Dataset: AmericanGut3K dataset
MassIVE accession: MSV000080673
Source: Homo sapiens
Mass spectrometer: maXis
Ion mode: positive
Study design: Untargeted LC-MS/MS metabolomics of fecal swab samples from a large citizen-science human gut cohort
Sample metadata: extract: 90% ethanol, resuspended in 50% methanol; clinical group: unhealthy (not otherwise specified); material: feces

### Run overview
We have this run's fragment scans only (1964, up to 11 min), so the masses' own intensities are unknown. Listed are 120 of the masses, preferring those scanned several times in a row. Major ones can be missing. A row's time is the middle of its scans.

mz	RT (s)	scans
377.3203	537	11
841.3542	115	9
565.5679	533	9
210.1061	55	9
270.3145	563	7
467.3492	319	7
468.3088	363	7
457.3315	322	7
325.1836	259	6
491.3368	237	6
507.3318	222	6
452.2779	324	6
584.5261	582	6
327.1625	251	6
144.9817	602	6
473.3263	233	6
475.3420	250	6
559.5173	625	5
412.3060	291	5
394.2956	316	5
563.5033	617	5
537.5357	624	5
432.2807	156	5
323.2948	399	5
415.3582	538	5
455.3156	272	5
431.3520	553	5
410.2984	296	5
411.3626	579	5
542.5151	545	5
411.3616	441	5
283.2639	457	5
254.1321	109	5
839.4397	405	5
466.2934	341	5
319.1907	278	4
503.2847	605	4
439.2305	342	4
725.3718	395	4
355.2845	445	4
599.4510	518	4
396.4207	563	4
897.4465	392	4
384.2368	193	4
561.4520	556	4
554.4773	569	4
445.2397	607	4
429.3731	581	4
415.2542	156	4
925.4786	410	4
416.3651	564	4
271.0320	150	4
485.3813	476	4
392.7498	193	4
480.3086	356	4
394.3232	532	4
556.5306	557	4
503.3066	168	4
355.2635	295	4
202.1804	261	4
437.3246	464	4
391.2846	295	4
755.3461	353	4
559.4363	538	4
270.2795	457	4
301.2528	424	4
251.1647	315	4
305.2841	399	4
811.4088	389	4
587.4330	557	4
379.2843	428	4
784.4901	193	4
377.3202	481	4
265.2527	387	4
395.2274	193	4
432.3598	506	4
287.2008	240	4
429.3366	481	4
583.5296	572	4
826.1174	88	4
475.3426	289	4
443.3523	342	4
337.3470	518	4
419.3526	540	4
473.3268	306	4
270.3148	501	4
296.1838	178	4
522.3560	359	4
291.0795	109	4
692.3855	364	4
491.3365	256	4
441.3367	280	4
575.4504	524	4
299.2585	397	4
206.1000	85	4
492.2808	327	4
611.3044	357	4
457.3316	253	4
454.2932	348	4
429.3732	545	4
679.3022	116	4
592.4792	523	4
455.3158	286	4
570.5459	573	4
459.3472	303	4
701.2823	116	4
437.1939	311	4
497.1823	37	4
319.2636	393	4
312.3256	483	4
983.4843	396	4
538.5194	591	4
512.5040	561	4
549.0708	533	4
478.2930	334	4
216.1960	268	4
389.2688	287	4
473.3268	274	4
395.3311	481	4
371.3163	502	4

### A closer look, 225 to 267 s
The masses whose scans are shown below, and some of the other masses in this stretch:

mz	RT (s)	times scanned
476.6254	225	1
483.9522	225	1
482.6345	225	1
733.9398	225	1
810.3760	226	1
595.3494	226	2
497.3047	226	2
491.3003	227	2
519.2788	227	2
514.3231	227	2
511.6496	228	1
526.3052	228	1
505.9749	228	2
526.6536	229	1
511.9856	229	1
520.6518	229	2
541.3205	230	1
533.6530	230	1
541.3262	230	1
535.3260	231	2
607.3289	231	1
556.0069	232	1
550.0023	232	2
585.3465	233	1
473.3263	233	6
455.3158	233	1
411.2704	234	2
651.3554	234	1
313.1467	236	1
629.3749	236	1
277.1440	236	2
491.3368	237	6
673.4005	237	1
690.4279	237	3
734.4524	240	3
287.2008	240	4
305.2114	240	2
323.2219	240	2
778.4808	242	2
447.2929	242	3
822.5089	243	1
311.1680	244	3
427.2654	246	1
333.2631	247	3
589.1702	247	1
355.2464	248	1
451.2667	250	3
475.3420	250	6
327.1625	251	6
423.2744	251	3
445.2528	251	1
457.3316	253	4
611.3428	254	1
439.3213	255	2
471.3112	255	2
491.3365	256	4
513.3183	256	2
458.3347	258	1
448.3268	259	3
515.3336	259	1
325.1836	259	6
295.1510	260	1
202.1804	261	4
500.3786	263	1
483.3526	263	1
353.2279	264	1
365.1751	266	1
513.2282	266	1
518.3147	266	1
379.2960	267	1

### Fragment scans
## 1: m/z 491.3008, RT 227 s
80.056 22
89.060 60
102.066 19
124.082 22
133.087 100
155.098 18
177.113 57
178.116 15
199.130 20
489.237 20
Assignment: Tentative composition C28H43O7+. This scan alone may not settle the call. (p = 0.76)

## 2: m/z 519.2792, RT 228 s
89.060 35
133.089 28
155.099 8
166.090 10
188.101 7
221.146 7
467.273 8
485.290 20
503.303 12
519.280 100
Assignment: Tentative composition C25H43O11+. This scan alone may not settle the call.

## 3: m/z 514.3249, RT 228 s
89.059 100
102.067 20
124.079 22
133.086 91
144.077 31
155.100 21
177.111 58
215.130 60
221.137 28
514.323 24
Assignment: Ion formula C23H48NO11+; adduct and structure open. (p = 0.95).
Peak assignments:
89.059 C4H9O2+
133.086 C6H13O3+
177.111 C8H17O4+
215.130 C14H17NO+•
221.137 C10H21O5+
514.323 C23H48NO11+ (precursor)

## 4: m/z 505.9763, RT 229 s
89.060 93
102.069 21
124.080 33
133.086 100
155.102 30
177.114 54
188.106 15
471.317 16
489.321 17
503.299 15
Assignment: Low-mass fragments fit 89.060 C4H9O2+. No formula scored well. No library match.

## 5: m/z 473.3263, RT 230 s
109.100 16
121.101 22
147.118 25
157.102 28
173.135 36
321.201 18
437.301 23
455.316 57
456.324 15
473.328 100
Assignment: Tentative composition C29H45O5+.

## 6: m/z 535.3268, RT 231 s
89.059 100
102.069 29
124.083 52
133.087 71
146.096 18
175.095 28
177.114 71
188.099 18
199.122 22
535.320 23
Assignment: Tentative composition C30H47O8+. This scan alone may not settle the call. Some main peaks are unassigned, so the spectrum may be mixed.

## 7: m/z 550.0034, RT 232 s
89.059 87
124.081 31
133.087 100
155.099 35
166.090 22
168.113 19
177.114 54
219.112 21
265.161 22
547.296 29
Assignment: Low-mass fragments fit 168.113 C8H14N3O+, 89.059 C4H9O2+. No formula scored well. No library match.

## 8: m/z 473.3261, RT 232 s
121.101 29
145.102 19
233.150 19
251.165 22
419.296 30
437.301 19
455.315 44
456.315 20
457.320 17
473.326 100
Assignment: Tentative composition C29H45O5+.

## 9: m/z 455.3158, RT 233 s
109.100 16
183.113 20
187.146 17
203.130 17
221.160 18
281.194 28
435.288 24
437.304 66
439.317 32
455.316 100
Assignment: Tentative composition C29H43O4+. Some main peaks are unassigned, so the spectrum may be mixed.

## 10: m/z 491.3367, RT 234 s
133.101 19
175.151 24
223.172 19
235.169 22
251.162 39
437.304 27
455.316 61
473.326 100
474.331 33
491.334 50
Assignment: Ion formula C29H47O6+; adduct and structure open. (p = 0.91).
Peak assignments:
133.101 C10H13+
235.169 C15H23O2+
437.304 C29H41O3+ (3 H2O lost)
455.316 C29H43O4+ (2 H2O lost)
473.326 C29H45O5+ (H2O lost)
491.334 C29H47O6+ (precursor)

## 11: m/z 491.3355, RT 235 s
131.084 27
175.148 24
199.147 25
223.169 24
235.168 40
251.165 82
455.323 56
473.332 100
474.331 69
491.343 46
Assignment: Tentative composition C29H47O6+. This scan alone may not settle the call.

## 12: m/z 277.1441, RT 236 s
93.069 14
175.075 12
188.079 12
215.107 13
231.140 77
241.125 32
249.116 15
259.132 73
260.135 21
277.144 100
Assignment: Ion formula C16H21O4+; adduct and structure open.

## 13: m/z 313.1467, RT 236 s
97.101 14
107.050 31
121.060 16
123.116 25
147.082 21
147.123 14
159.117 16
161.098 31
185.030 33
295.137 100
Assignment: Precursor loses H2O to 295.137. Low-mass fragments fit 159.117 C12H15+, 123.116 C9H15+, 107.050 C7H7O+, 97.101 C7H13+. No formula scored well. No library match.

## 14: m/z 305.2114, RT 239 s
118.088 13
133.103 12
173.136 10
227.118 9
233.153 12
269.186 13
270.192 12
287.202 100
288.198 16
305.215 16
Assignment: Ion formula C19H29O3+; adduct and structure open. (p = 1.00).
Peak assignments:
233.153 C15H21O2+ (C4H8O lost)
287.202 C19H27O2+ (H2O lost)
Ranked candidates for C19H28O3 [M+H]+:
11-Ketoandrosterone, CC12CC(=O)C3C(CCC4CC(O)CCC43C)C1CCC2=O 10%
7a hydroxy dhea, CC12CCC3C(C(O)C=C4CC(O)CCC43C)C1CCC2=O 8%
not listed 82%

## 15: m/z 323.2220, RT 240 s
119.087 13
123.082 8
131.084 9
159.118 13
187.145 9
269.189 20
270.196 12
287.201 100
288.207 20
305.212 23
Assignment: Ion formula C19H31O4+; adduct and structure open. (p = 0.99).
Peak assignments:
159.118 C12H15+
269.189 C19H25O+ (3 H2O lost)
270.196 C19H26O+•
287.201 C19H27O2+ (2 H2O lost)
305.212 C19H29O3+ (H2O lost)

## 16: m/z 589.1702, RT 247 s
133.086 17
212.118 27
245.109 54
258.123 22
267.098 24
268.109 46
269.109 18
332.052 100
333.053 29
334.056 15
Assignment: No formula scored well. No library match.

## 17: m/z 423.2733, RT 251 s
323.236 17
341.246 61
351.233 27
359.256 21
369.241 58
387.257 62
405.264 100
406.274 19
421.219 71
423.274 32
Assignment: Ion formula C24H39O6+; adduct and structure open. Another ion of the same compound would help confirm this. (p = 0.91).
Peak assignments:
323.236 C23H31O+
341.246 C23H33O2+
351.233 C24H31O2+
359.256 C23H35O3+ (CH2O2 + H2O lost)
369.241 C24H33O3+ (3 H2O lost)
405.264 C24H37O5+ (H2O lost)
423.274 C24H39O6+ (precursor)

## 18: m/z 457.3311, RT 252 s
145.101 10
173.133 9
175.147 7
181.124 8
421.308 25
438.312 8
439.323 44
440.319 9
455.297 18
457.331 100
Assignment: Ion formula C29H45O4+; adduct and structure open. (p = 0.95).
Peak assignments:
145.101 C11H13+
173.133 C13H17+
175.147 C13H19+
421.308 C29H41O2+ (2 H2O lost)
438.312 C29H42O3+•
439.323 C29H43O3+ (H2O lost)
457.331 C29H45O4+ (precursor)

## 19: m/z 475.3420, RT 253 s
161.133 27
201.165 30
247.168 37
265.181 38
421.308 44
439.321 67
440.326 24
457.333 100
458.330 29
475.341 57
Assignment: Tentative composition C29H47O5+. (p = 0.73).
Peak assignments:
161.133 C12H17+
247.168 C16H23O2+
265.181 C16H25O3+
421.308 C29H41O2+ (3 H2O lost)
439.321 C29H43O3+ (2 H2O lost)
457.333 C29H45O4+ (H2O lost)
475.341 C29H47O5+ (precursor)

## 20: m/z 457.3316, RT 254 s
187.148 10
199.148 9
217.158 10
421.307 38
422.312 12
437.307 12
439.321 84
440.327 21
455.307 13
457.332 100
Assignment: Tentative composition C29H45O4+. (p = 0.77).
Peak assignments:
187.148 C14H19+
199.148 C15H19+
217.158 C15H21O+
439.321 C29H43O3+ (H2O lost)
457.332 C29H45O4+ (precursor)

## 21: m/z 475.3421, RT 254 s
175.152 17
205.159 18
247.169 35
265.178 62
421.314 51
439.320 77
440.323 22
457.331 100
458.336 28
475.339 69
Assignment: Tentative composition C29H47O5+. Another ion of the same compound would help confirm this. (p = 0.76).
Peak assignments:
205.159 C14H21O+
247.169 C16H23O2+
265.178 C16H25O3+
439.320 C29H43O3+ (2 H2O lost)
457.331 C29H45O4+ (H2O lost)
475.339 C29H47O5+ (precursor)

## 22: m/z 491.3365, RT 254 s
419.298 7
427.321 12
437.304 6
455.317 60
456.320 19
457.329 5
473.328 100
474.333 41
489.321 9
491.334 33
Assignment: Likely formula C29H46O6 ([M+H]+, ion C29H47O6+). (p = 0.84).
Peak assignments:
427.321 C28H43O3+ (CH2O2 + H2O lost)
437.304 C29H41O3+ (3 H2O lost)
455.317 C29H43O4+ (2 H2O lost)
473.328 C29H45O5+ (H2O lost)
491.334 C29H47O6+ (precursor)

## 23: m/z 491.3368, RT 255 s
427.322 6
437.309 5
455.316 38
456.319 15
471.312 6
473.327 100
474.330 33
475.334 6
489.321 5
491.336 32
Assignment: Likely formula C29H46O6 ([M+H]+, ion C29H47O6+). (p = 0.85).
Peak assignments:
427.322 C28H43O3+ (CH2O2 + H2O lost)
455.316 C29H43O4+ (2 H2O lost)
473.327 C29H45O5+ (H2O lost)
491.336 C29H47O6+ (precursor)

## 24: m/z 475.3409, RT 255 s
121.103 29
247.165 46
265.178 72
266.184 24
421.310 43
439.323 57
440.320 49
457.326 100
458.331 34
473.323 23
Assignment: Tentative composition C29H47O5+. This scan alone may not settle the call.

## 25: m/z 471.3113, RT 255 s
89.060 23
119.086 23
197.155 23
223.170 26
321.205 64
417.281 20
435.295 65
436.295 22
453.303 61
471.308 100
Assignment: Tentative composition C29H43O5+.

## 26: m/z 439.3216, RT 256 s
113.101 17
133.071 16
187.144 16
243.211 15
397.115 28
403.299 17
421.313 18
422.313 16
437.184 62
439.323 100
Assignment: Tentative composition C29H43O3+. This scan alone may not settle the call. Some main peaks are unassigned, so the spectrum may be mixed.

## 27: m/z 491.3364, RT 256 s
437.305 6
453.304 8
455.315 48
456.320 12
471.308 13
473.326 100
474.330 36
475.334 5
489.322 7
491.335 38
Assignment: Likely formula C29H46O6 ([M+H]+, ion C29H47O6+). (p = 0.85).
Peak assignments:
437.305 C29H41O3+ (3 H2O lost)
455.315 C29H43O4+ (2 H2O lost)
473.326 C29H45O5+ (H2O lost)
491.335 C29H47O6+ (precursor)

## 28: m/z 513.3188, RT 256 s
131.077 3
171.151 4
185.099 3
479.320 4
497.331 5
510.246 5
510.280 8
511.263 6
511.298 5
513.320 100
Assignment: Elutes with scan 22, and together they fit one molecule, C29H46O6, as [M+H]+ there and [M+Na]+ here. That would make the ion C29H46NaO6+.

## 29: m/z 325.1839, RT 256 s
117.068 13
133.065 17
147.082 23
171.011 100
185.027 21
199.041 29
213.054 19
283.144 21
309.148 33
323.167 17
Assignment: Tentative composition C18H29O3S+.

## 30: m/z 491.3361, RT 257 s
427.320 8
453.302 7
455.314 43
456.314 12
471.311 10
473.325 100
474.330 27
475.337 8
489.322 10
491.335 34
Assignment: Ion formula C29H47O6+; adduct and structure open. (p = 0.97).
Peak assignments:
427.320 C28H43O3+ (CH2O2 + H2O lost)
455.314 C29H43O4+ (2 H2O lost)
473.325 C29H45O5+ (H2O lost)
491.335 C29H47O6+ (precursor)

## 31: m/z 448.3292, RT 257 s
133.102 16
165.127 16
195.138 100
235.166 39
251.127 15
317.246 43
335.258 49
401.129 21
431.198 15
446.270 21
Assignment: Tentative composition C23H46NO7+. This scan alone may not settle the call. (p = 0.77).
Peak assignments:
165.127 C11H17O+
195.138 C12H19O2+
317.246 C21H33O2+
335.258 C21H35O3+

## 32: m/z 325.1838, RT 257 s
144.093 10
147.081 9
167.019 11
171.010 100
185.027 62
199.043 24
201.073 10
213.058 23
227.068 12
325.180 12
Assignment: Tentative composition C18H29O3S+.

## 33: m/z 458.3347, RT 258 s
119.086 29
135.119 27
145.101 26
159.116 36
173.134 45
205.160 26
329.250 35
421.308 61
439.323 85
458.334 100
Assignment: Tentative composition C29H45O4+. What was isolated is the M+1 isotope of that ion. (p = 0.70)

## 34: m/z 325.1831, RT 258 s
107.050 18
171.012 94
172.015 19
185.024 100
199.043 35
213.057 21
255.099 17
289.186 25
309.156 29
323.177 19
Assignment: Tentative composition C18H29O3S+.

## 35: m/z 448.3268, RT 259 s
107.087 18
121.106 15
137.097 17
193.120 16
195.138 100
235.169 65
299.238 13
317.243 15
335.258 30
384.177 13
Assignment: Tentative composition C23H46NO7+. (p = 0.61).
Peak assignments:
137.097 C9H13O+
195.138 C12H19O2+
235.169 C15H23O2+
299.238 C21H31O+
335.258 C21H35O3+

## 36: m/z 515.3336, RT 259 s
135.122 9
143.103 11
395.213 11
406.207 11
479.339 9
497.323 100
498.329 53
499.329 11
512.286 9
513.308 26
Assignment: Tentative composition C29H48NaO6+. (p = 0.63).
Peak assignments:
479.339 C28H47O6+ (CHNa lost)
497.323 C29H46NaO5+ (H2O lost)
498.329 C29H47NaO5+•

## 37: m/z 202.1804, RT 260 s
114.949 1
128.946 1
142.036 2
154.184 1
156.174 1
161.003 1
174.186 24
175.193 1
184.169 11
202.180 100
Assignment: Likely formula C11H23NO2 ([M+H]+, ion C11H24NO2+). (p = 0.96).
Peak assignments:
156.174 C10H22N+ (CH2O2 lost)
174.186 C10H24NO+ (CO lost)
184.169 C11H22NO+ (H2O lost)
202.180 C11H24NO2+ (precursor)
Ranked candidates for C11H23NO2 [M+H]+:
CCCCCCCCN(C=O)CCO (in silico) 18%
not listed 82%

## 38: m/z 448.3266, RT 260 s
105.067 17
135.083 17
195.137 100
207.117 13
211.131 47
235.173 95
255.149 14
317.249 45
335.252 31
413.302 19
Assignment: Tentative composition C23H46NO7+. Some main peaks are unassigned, so the spectrum may be mixed.

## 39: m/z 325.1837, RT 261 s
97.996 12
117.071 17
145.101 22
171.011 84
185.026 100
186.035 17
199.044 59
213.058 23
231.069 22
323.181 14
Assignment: Tentative composition C18H29O3S+. (p = 0.84). Class: Benzene and substituted derivatives.
Peak assignments:
117.071 C9H9+
145.101 C11H13+
171.011 C7H7O3S+
185.026 C8H9O3S+
186.035 C8H10O3S+•
213.058 C10H13O3S+

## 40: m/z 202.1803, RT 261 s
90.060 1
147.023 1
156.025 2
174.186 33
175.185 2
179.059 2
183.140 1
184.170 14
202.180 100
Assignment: Likely formula C11H23NO2 ([M+H]+, ion C11H24NO2+). (p = 0.96).
Peak assignments:
174.186 C10H24NO+ (CO lost)
184.170 C11H22NO+ (H2O lost)
202.180 C11H24NO2+ (precursor)
Ranked candidates for C11H23NO2 [M+H]+:
CCCCCCCCN(C=O)CCO (in silico) 18%
not listed 82%

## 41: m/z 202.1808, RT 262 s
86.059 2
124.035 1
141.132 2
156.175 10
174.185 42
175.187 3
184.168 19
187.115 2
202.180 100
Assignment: Likely formula C11H23NO2 ([M+H]+, ion C11H24NO2+). This scan alone may not settle the call. (p = 0.81).
Peak assignments:
86.059 C4H8NO+
156.175 C10H22N+ (CH2O2 lost)
174.185 C10H24NO+ (CO lost)
202.180 C11H24NO2+ (precursor)

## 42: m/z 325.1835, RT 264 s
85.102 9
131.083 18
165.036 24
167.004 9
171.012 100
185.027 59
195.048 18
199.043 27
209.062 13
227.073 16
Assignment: Tentative composition C18H29O3S+. (p = 0.81).
Peak assignments:
85.102 C6H13+
165.036 C9H9OS+
185.027 C8H9O3S+
195.048 C10H11O2S+
199.043 C9H11O3S+
209.062 C11H13O2S+
227.073 C11H15O3S+ (C7H14 lost)

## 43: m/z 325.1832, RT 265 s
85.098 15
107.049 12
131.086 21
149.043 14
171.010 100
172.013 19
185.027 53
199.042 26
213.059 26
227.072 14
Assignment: Ion formula C18H29O3S+; adduct and structure open.

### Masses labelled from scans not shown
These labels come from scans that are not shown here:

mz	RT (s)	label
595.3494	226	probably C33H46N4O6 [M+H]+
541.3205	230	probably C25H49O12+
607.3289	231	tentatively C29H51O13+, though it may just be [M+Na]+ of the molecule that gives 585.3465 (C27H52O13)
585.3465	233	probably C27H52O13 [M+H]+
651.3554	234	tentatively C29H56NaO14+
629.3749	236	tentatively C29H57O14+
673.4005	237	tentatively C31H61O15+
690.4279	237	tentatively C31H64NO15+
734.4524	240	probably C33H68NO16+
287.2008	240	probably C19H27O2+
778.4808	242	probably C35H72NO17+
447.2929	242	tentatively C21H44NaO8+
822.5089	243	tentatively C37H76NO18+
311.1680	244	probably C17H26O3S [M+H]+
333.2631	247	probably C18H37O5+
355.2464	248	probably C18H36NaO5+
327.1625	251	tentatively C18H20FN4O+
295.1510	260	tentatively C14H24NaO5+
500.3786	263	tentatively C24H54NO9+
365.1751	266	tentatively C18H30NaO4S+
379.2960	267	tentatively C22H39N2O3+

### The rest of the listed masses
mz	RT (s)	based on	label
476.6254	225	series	likely a PEG-type polymer or detergent, in a series 44.026 Da apart in neutral mass
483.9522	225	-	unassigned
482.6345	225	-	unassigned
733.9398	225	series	likely a PEG-type polymer or detergent, in a series 44.026 Da apart in neutral mass
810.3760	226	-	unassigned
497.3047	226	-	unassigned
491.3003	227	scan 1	tentatively C28H43O7+, in a PEG-type series, so probably a contaminant
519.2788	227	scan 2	tentatively C25H43O11+
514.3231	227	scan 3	C23H48NO11+
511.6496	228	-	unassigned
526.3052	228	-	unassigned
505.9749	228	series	likely a PEG-type polymer or detergent, in a series 44.026 Da apart in neutral mass
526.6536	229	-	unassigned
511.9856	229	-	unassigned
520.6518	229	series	likely a PEG-type polymer or detergent, in a series 44.026 Da apart in neutral mass
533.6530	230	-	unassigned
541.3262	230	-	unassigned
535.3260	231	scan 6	tentatively C30H47O8+ (the spectrum may be mixed), in a PEG-type series, so probably a contaminant
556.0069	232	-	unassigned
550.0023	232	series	likely a PEG-type polymer or detergent, in a series 44.026 Da apart in neutral mass
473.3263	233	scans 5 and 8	tentatively C29H45O5+
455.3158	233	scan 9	tentatively C29H43O4+ (the spectrum may be mixed)
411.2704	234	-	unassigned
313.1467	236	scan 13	unassigned
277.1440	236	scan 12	probably C16H21O4+
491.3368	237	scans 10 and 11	C29H47O6+
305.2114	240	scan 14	C19H29O3+
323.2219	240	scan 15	C19H31O4+
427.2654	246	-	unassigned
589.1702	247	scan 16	unassigned
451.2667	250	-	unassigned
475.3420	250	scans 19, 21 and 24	tentatively C29H47O5+
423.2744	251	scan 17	probably C24H39O6+
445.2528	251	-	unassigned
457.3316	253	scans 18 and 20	C29H45O4+
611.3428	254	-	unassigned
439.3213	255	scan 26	tentatively C29H43O3+ (the spectrum may be mixed)
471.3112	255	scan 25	tentatively C29H43O5+
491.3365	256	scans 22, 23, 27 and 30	probably C29H46O6 [M+H]+
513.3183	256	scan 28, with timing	probably [M+Na]+ of the molecule that gives 491.3365 (C29H46O6)
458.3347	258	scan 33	perhaps an isotope peak of C29H45O4+
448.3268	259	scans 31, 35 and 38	tentatively C23H46NO7+
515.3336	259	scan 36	tentatively C29H48NaO6+
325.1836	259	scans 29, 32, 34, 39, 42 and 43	tentatively C18H29O3S+
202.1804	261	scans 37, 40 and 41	probably C11H23NO2 [M+H]+
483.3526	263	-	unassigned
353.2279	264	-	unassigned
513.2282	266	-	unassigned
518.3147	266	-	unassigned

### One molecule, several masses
- At 256 s, 2 masses probably come from one molecule, C29H46O6: 491.3365 [M+H]+ and 513.3183 [M+Na]+.